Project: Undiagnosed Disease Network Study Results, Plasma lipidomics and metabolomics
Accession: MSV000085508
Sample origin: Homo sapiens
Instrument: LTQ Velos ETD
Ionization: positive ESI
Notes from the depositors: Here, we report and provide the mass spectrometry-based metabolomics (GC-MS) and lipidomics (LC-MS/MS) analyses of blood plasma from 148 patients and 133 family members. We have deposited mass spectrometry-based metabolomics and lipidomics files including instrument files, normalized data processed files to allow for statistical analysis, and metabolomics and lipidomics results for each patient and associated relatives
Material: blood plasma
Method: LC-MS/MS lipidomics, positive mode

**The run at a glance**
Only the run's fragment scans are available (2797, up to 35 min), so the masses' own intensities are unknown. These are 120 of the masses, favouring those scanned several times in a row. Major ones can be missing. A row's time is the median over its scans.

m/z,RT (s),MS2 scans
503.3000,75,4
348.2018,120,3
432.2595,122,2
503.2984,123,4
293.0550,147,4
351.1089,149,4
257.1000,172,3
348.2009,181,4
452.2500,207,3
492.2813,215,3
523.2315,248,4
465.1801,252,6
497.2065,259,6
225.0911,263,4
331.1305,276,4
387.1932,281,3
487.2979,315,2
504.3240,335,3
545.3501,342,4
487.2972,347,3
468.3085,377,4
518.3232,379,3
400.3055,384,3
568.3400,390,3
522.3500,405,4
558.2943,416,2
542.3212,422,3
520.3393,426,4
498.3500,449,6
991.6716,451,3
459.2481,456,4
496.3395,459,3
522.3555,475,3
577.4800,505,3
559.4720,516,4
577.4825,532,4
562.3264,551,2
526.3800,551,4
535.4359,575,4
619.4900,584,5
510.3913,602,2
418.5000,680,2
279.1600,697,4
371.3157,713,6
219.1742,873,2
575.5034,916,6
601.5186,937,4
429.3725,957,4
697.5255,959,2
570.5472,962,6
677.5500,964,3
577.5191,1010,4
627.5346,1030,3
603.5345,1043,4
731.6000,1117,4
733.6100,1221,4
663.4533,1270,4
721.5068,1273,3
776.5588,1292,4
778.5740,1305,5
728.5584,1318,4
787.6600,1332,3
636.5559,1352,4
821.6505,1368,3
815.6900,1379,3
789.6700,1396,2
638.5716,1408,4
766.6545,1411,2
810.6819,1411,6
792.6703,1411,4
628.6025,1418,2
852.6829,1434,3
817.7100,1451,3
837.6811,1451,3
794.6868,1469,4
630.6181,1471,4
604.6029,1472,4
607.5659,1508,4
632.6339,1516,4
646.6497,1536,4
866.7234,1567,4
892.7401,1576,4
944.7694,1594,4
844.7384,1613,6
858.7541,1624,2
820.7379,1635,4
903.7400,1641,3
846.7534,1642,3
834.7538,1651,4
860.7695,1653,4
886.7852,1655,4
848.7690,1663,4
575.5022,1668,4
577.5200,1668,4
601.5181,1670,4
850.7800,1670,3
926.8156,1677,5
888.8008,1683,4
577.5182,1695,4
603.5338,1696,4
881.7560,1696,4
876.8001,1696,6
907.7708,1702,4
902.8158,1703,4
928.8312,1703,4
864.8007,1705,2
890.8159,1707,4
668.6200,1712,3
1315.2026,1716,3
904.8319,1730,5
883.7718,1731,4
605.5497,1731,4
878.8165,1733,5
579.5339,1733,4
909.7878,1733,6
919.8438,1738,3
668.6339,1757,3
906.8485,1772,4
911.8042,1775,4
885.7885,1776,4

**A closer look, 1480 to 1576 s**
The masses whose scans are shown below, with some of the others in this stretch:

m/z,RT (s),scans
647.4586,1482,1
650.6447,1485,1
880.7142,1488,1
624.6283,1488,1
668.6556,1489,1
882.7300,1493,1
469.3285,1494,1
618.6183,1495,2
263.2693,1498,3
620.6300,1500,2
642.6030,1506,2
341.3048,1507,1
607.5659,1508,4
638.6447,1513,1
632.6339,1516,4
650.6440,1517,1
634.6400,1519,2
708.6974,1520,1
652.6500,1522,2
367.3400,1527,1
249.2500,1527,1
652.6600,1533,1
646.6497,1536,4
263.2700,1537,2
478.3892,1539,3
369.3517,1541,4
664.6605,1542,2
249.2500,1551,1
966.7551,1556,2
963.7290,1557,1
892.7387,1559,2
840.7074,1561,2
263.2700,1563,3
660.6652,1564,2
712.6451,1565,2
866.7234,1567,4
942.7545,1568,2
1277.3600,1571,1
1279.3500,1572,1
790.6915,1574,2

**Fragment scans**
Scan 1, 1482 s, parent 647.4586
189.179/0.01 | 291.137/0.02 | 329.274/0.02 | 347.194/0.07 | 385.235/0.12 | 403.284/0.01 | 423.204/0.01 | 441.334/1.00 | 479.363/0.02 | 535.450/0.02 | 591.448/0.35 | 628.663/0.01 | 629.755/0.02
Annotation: Tentative composition C42H64O3P+. This scan alone may not settle the call.

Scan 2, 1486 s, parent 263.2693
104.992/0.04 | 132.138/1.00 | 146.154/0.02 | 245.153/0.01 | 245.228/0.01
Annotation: Tentative composition C14H35N2O2+.
Annotated peaks: 132.138 = C7H18NO+

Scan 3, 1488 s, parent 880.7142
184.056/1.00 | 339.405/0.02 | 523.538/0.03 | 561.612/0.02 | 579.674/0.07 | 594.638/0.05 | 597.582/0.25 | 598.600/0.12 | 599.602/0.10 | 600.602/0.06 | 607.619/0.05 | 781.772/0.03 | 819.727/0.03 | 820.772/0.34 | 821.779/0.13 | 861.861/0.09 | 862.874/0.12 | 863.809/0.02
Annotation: Tentative composition C52H99NO7P+. This scan alone may not settle the call. Much of the strong signal is not assigned to this ion.

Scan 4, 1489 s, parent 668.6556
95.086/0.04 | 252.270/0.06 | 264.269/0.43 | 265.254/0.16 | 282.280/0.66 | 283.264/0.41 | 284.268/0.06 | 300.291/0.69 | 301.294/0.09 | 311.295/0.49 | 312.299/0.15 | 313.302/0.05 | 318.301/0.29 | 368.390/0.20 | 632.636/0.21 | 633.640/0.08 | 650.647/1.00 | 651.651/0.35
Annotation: Probably Cer 42:0;O3, C42H85NO4, as [M+H]+.
Annotated peaks: 650.647 = C42H84NO3+ loss of H2O; 632.636 = C42H82NO2+ loss of 2 H2O; 368.390 = C24H50NO+; 318.301 = C18H40NO3+; 311.295 = C20H39O2+; 300.291 = C18H38NO2+; 283.264 = C18H35O2+; 282.280 = C18H36NO+; 264.269 = C18H34N+; 252.270 = C17H34N+

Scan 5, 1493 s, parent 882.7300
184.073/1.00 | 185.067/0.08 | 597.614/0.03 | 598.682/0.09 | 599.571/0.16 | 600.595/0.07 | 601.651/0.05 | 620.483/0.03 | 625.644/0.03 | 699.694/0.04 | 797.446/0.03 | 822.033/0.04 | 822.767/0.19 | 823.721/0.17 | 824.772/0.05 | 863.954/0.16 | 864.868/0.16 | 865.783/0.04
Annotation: Lipid: PC O-44:3 (C52H100NO7P, [M+H]+).
Annotated peaks: 600.595 = C37H78NO4+; 184.073 = C5H15NO4P+

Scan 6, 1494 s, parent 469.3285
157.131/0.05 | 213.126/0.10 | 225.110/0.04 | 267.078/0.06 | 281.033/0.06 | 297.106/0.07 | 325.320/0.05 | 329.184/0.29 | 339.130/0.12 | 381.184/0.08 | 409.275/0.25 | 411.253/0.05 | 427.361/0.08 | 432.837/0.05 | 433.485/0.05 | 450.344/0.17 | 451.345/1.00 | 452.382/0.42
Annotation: Tentative composition C28H46NaO4+. Another ion of the same compound would help confirm this.

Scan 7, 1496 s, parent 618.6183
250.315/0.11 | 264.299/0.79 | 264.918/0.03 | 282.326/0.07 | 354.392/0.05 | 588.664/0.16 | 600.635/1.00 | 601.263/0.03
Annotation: Likely inorganic or metal-containing ion.

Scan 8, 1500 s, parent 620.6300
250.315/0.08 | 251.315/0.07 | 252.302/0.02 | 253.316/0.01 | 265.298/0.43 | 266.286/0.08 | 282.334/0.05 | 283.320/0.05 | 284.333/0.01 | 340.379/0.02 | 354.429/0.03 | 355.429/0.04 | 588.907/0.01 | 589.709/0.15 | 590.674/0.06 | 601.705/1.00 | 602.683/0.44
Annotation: Likely inorganic or metal-containing ion. This scan alone may not settle the call.

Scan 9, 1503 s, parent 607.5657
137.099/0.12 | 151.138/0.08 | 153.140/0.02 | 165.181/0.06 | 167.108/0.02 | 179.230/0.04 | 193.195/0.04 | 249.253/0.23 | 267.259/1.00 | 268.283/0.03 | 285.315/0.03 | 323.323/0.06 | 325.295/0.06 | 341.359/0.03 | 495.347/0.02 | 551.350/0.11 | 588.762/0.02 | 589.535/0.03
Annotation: The ion is C39H75O4+. This scan alone may not settle the call.

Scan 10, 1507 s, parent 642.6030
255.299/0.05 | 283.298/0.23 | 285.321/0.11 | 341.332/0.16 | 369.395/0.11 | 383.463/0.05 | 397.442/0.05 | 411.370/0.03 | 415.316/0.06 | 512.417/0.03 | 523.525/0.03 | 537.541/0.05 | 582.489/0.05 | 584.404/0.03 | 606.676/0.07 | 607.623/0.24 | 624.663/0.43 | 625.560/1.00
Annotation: Tentative composition C39H80NO5+.

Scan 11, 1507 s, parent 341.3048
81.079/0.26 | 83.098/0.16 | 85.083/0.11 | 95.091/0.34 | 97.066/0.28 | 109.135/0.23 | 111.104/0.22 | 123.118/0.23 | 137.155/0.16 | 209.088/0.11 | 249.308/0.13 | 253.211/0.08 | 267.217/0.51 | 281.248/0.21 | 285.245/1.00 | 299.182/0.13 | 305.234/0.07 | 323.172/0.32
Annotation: Tentative composition C21H41O3+. Much of the strong signal is not assigned to this ion.

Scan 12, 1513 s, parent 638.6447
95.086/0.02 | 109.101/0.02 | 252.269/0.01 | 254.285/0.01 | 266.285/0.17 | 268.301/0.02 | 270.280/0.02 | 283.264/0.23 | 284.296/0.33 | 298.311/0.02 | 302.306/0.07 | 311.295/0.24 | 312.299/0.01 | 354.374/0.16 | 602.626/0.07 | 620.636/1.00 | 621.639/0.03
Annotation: Probably Cer 41:0;O2, C41H83NO3, as [M+H]+.
Annotated peaks: 620.636 = C41H82NO2+ loss of H2O; 602.626 = C41H80NO+ loss of 2 H2O; 354.374 = C23H48NO+; 311.295 = C20H39O2+; 302.306 = C18H40NO2+; 284.296 = C18H38NO+; 283.264 = C18H35O2+; 266.285 = C18H36N+

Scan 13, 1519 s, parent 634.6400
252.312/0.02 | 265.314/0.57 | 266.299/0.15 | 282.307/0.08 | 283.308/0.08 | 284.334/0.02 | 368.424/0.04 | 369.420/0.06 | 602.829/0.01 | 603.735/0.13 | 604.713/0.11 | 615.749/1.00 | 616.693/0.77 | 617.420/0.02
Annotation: Tentative composition C42H82NO2+. What was isolated is the M+2 isotope of that ion.

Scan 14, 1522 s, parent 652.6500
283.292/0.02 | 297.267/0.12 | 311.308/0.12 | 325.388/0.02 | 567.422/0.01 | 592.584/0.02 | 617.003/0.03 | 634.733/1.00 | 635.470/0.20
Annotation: Tentative composition C42H84NO3+. What was isolated is the M+2 isotope of that ion.

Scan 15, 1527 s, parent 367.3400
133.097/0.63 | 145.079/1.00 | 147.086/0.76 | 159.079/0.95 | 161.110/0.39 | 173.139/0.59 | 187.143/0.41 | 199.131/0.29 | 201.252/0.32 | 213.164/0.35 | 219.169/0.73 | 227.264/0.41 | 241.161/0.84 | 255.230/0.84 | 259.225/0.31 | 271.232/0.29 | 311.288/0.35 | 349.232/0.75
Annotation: Small ions: 133.097 C5H13N2O2+. No formula scored well. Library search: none.

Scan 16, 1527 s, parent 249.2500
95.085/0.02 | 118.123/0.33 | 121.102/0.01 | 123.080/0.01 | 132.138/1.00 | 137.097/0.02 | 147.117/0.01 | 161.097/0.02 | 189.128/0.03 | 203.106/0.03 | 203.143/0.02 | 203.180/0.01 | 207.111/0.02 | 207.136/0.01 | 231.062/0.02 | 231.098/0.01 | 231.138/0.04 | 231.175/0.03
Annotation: No formula scored well. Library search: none.

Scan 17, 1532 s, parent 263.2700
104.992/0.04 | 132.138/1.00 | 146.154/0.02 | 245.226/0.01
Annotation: Tentative composition C14H35N2O2+.
Annotated peaks: 132.138 = C7H18NO+

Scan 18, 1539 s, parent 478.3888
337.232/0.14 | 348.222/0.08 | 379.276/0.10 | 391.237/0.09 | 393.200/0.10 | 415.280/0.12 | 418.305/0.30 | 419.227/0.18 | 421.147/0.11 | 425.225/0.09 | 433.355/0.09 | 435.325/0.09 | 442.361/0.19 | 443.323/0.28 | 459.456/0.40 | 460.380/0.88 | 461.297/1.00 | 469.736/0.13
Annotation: Tentative composition C29H52NO4+.

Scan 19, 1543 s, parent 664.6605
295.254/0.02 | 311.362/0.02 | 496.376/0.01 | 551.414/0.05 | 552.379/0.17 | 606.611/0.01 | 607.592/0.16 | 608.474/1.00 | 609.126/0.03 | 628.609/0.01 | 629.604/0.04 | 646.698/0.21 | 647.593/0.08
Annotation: Tentative composition C43H86NO3+. This scan alone may not settle the call. Much of the strong signal is not assigned to this ion.

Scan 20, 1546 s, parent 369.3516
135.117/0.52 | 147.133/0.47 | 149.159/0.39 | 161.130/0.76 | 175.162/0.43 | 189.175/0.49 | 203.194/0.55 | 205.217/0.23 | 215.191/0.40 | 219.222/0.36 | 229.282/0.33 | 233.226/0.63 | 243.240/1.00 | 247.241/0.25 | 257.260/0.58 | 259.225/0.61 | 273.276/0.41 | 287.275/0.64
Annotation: The ion is C27H45+. This scan alone may not settle the call. Much of the strong signal is not assigned to this ion.

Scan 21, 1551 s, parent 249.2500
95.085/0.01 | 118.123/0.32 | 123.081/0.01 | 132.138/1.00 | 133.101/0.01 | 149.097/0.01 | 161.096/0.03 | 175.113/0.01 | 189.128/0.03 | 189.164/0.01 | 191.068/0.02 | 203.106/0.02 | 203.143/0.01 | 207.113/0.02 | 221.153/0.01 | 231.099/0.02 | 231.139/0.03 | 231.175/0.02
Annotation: No formula scored well. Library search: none.

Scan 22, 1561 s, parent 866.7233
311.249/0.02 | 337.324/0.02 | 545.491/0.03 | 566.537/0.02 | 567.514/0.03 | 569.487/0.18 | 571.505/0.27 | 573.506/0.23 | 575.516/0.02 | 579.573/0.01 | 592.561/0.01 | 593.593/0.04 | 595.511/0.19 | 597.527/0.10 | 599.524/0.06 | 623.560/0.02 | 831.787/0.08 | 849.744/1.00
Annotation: Tentative composition C55H96NO6+. Much of the strong signal is not assigned to this ion.

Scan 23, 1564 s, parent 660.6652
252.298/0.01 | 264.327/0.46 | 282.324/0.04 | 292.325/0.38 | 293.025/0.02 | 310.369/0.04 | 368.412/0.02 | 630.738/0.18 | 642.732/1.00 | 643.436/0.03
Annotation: The ion is C44H86NO2+. This scan alone may not settle the call. Much of the strong signal is not assigned to this ion.

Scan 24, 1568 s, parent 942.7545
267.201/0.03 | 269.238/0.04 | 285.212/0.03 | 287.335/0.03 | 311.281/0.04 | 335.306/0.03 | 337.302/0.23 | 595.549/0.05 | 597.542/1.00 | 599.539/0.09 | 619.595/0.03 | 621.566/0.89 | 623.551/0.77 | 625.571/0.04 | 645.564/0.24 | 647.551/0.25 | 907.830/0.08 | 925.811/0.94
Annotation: The ion is C61H100NO6+.

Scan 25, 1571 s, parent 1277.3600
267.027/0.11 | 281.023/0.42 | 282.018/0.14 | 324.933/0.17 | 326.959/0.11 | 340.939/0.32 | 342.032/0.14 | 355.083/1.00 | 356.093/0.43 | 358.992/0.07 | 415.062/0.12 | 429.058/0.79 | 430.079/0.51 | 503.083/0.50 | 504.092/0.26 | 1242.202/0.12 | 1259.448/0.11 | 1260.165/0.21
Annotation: Likely siloxane background ion. This scan alone may not settle the call.

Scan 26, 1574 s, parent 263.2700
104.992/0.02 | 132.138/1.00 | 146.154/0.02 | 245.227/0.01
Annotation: Tentative composition C14H35N2O2+.
Annotated peaks: 132.138 = C7H18NO+

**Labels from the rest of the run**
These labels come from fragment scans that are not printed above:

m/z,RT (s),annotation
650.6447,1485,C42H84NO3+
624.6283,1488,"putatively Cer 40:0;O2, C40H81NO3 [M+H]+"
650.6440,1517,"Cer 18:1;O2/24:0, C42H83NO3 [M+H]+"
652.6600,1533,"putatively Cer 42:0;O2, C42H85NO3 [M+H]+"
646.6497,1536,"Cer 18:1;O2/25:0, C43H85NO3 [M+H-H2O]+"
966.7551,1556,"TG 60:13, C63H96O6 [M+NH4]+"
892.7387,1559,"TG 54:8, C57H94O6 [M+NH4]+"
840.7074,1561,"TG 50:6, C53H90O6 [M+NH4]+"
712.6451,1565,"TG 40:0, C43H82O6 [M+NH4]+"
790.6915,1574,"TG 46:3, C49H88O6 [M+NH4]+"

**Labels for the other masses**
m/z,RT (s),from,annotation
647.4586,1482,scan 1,tentatively C42H64O3P+
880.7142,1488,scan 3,tentatively C52H99NO7P+ (the spectrum may be mixed)
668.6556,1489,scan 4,"likely Cer 42:0;O3, C42H85NO4 [M+H]+"
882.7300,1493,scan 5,"PC O-44:3, C52H100NO7P [M+H]+"
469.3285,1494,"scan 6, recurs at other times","tentatively C28H46NaO4+ (perhaps background, or a peak's tail)"
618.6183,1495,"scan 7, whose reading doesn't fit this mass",not assigned
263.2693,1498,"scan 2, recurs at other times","tentatively C14H35N2O2+ (perhaps background, or a peak's tail)"
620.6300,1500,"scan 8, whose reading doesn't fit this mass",not assigned
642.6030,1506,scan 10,tentatively C39H80NO5+
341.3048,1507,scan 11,tentatively C21H41O3+ (the spectrum may be mixed)
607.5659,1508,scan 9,probably C39H75O4+
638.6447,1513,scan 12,"likely Cer 41:0;O2, C41H83NO3 [M+H]+"
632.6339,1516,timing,probably [M+H-H2O]+ of the molecule that gives 650.6440 (Cer 18:1;O2/24:0)
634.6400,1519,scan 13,perhaps an isotope peak of C42H82NO2+
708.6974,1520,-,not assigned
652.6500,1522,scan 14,perhaps an isotope peak of C42H84NO3+
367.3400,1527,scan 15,not assigned
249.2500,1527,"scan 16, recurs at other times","not assigned (perhaps background, or a peak's tail)"
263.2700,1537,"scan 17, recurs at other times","tentatively C14H35N2O2+ (perhaps background, or a peak's tail)"
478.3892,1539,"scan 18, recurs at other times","tentatively C29H52NO4+ (perhaps background, or a peak's tail)"
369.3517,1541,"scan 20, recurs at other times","probably C27H45+ (the spectrum may be mixed) (perhaps background, or a peak's tail)"
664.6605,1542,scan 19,tentatively C43H86NO3+ (the spectrum may be mixed)
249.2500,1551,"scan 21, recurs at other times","not assigned (perhaps background, or a peak's tail)"
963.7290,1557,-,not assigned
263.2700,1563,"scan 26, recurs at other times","tentatively C14H35N2O2+ (perhaps background, or a peak's tail)"
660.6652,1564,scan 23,probably C44H86NO2+ (the spectrum may be mixed)
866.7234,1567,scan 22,tentatively C55H96NO6+ (the spectrum may be mixed)
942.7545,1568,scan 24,probably C61H100NO6+
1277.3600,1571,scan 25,probably a siloxane background ion
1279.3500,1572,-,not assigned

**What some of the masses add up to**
- At 1517 s, 2 masses probably come from one molecule, Cer 18:1;O2/24:0 (C42H83NO3): 650.6440 [M+H]+ and 632.6339 [M+H-H2O]+.